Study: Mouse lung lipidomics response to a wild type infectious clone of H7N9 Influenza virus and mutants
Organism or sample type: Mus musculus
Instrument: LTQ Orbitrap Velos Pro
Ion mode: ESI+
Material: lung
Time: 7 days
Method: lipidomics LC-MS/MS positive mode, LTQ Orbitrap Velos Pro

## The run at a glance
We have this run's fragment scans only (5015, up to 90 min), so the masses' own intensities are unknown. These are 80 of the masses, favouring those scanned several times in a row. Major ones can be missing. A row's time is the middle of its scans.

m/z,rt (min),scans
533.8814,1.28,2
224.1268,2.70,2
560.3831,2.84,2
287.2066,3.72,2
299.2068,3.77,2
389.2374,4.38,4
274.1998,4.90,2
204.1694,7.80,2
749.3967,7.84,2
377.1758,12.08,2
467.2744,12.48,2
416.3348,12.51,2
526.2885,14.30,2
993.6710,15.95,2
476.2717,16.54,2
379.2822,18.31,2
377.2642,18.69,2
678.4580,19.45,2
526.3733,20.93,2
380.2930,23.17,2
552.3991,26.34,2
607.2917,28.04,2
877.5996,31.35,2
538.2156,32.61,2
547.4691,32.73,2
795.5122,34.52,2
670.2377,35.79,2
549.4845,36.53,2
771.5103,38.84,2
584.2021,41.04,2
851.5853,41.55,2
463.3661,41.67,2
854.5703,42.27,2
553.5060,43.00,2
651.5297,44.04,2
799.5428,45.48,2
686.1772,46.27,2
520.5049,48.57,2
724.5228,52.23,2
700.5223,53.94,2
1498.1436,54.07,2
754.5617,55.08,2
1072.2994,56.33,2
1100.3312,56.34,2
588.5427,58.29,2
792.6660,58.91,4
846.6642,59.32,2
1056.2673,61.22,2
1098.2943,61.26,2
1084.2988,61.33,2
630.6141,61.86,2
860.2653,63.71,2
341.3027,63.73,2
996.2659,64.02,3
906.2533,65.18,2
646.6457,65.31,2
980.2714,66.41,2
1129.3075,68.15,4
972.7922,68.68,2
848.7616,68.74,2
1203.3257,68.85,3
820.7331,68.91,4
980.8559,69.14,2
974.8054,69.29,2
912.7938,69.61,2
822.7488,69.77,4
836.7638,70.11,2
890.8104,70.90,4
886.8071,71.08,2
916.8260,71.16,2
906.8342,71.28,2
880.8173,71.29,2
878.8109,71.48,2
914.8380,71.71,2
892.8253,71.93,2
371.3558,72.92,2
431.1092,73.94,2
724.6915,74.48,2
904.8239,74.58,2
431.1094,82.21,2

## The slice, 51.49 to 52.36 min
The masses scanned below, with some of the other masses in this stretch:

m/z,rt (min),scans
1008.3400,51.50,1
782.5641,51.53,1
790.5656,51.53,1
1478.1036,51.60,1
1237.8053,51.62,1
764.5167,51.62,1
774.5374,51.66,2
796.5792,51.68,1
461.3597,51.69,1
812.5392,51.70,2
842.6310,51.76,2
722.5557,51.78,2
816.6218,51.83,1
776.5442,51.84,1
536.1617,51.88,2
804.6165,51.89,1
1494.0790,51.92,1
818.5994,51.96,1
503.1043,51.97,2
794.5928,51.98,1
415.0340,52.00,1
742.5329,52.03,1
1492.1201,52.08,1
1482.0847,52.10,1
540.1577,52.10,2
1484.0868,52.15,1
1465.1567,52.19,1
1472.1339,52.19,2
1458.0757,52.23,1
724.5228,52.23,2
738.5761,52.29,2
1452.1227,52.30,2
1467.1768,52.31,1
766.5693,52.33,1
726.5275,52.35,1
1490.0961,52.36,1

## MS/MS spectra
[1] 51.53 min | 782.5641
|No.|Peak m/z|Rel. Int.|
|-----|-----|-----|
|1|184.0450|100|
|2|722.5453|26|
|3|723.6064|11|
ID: Ion formula probably C44H81NO8P+.

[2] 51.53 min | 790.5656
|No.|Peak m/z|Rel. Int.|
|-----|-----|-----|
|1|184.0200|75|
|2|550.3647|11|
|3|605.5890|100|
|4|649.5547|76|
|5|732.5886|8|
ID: A weak lead: PC O-38:7, C46H80NO7P, [M+H]+. A better scan would help confirm this.
Peak formulas, by exact mass:
- 550.3647: C31H53NO5P+
- 605.5890: C43H75N+•
- 649.5547: C44H73O3+

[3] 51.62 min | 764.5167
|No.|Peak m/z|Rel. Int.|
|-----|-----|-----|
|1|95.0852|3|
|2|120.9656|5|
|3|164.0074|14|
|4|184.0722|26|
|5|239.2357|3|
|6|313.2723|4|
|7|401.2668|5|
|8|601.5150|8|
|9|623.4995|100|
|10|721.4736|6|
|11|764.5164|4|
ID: Composition C43H75NO8P+; not identified further.
Peak formulas, by exact mass:
- 184.0722: C5H15NO4P+
- 313.2723: C19H37O3+
- 401.2668: C25H37O4+
- 601.5150: C39H69O4+
- 623.4995: C41H67O4+
- 721.4736: C41H70O8P+ (loss of C2H5N)
- 764.5164: precursor

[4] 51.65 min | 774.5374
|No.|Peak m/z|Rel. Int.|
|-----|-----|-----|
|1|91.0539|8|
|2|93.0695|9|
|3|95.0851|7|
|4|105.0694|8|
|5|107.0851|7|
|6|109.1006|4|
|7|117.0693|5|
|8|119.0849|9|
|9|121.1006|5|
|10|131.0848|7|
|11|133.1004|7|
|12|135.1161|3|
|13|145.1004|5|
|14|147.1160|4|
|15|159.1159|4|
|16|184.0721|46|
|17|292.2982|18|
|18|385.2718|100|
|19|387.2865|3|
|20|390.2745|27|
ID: Composition C45H77NO7P+; not identified further. Class: Glycerophospholipids.
Peak formulas, by exact mass:
- 91.0539: C7H7+
- 93.0695: C7H9+
- 95.0851: C7H11+
- 105.0694: C8H9+
- 107.0851: C8H11+
- 117.0693: C9H9+
- 119.0849: C9H11+
- 121.1006: C9H13+
- 131.0848: C10H11+
- 133.1004: C10H13+
- 145.1004: C11H13+
- 159.1159: C12H15+
- 184.0721: C5H15NO4P+
- 292.2982: C20H38N+
- 385.2718: C25H37O3+
- 390.2745: C20H41NO4P+

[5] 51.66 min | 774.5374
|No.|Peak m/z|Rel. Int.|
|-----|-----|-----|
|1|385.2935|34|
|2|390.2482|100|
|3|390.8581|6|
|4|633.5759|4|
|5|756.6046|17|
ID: Ion formula probably C45H77NO7P+.

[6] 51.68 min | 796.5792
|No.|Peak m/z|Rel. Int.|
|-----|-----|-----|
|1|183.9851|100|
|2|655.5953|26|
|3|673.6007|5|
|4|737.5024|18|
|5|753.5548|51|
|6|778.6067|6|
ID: Composition C45H83NO8P+; not identified further. A better scan would help confirm this. Some main peaks are unassigned, so the spectrum may be mixed.

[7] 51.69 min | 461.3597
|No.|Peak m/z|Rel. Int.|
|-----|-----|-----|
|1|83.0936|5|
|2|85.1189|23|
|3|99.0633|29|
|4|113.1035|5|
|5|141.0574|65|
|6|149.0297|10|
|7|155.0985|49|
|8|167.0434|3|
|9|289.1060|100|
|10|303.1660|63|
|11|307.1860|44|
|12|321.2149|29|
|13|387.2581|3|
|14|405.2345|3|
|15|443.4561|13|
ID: Ion formula probably C29H49O4+. A better scan would help confirm this. Some main peaks are unassigned, so the spectrum may be mixed.

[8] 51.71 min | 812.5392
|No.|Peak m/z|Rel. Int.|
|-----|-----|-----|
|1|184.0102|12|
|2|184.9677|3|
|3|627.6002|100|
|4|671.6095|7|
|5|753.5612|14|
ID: Composition C44H79NO10P+; not identified further. A better scan would help confirm this.

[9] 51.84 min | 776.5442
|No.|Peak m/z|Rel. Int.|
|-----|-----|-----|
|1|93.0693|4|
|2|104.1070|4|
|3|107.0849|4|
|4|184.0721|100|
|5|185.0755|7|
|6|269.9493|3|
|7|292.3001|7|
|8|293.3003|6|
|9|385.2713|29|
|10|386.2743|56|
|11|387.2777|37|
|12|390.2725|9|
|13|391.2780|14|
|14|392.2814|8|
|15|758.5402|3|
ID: Ion formula probably C45H77NO7P+. The selected precursor is its M+2 isotope peak.

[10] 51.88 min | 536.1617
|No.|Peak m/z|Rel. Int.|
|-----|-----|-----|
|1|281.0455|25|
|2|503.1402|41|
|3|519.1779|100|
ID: Reads as siloxane background ion. A better scan would help confirm this.

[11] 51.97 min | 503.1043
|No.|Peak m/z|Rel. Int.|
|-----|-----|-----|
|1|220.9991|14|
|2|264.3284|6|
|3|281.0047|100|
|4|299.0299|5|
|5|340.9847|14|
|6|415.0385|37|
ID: Reads as siloxane background ion. A better scan would help confirm this.

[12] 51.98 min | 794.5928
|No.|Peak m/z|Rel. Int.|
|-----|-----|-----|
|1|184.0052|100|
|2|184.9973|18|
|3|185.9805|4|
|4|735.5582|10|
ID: Ion formula probably C46H83NO7P+. The selected precursor is its M+2 isotope peak.

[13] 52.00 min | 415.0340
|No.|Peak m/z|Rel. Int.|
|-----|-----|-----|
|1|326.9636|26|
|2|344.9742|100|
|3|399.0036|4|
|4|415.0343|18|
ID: Reads as inorganic or metal-containing ion.

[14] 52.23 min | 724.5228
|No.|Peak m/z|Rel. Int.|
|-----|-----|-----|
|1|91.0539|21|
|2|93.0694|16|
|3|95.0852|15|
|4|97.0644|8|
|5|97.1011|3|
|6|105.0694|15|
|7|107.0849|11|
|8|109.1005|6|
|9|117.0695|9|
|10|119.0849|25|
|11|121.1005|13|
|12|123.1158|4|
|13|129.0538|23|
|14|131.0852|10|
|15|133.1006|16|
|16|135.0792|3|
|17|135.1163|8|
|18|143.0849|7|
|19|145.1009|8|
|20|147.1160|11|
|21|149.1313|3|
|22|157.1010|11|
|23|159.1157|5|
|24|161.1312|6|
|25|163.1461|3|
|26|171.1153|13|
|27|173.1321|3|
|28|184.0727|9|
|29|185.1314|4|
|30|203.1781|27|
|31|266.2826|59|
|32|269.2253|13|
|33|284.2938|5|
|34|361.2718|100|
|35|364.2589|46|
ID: Composition C41H75NO7P+; not identified further. Class: Glycerophospholipids.
Peak formulas, by exact mass:
- 91.0539: C7H7+
- 93.0694: C7H9+
- 95.0852: C7H11+
- 97.0644: C6H9O+
- 105.0694: C8H9+
- 107.0849: C8H11+
- 109.1005: C8H13+
- 117.0695: C9H9+
- 119.0849: C9H11+
- 121.1005: C9H13+
- 129.0538: C6H9O3+
- 131.0852: C10H11+
- 133.1006: C10H13+
- 135.1163: C10H15+
- 143.0849: C11H11+
- 145.1009: C11H13+
- 147.1160: C11H15+
- 157.1010: C12H13+
- 159.1157: C12H15+
- 161.1312: C12H17+
- 171.1153: C13H15+
- 184.0727: C5H15NO4P+
- 185.1314: C14H17+
- 203.1781: C15H23+
- 266.2826: C18H36N+
- 269.2253: C20H29+
- 284.2938: C18H38NO+
- 361.2718: C23H37O3+
- 364.2589: C18H39NO4P+

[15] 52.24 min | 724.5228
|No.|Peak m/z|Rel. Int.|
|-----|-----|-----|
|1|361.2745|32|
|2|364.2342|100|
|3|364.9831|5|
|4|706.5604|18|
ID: Ion C41H75NO7P+, likely [M+H]+ of C41H74NO7P; structure open. A better scan would help confirm this.
Peak formulas, by exact mass:
- 361.2745: C26H35N+•

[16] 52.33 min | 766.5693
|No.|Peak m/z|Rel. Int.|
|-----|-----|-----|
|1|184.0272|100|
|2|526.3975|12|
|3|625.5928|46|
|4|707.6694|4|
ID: Ion formula probably C44H81NO7P+.
Peak formulas, by exact mass:
- 184.0272: C8H9O3P+•
- 526.3975: C30H57NO4P+

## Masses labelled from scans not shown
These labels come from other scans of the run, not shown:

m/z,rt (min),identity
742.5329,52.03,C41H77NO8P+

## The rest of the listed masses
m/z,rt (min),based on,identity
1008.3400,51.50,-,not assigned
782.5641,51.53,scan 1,tentatively C44H81NO8P+
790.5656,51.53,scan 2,"tentatively PC O-38:7, C46H80NO7P [M+H]+"
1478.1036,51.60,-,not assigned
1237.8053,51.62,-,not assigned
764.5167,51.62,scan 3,C43H75NO8P+
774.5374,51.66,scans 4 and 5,C45H77NO7P+
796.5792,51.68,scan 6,probably C45H83NO8P+ (the spectrum may be mixed)
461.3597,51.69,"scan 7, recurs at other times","tentatively C29H49O4+ (the spectrum may be mixed) (perhaps background, or a peak's tail)"
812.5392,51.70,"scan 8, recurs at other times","probably C44H79NO10P+ (perhaps background, or a peak's tail)"
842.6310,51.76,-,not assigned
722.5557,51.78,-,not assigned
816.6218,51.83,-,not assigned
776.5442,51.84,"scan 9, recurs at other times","perhaps an isotope peak of C45H77NO7P+ (perhaps background, or a peak's tail)"
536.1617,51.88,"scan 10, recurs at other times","probably a siloxane background ion (perhaps background, or a peak's tail)"
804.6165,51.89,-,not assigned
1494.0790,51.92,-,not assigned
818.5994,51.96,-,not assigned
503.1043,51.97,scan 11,probably a siloxane background ion
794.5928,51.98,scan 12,perhaps an isotope peak of C46H83NO7P+
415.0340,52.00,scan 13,probably an inorganic or metal-containing ion
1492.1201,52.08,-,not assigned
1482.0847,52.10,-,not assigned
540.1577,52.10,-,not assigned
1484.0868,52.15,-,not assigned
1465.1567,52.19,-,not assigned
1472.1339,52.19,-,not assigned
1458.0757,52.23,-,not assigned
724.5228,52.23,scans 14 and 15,probably C41H74NO7P [M+H]+
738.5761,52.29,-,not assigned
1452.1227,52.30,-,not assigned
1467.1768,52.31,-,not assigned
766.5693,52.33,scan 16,tentatively C44H81NO7P+
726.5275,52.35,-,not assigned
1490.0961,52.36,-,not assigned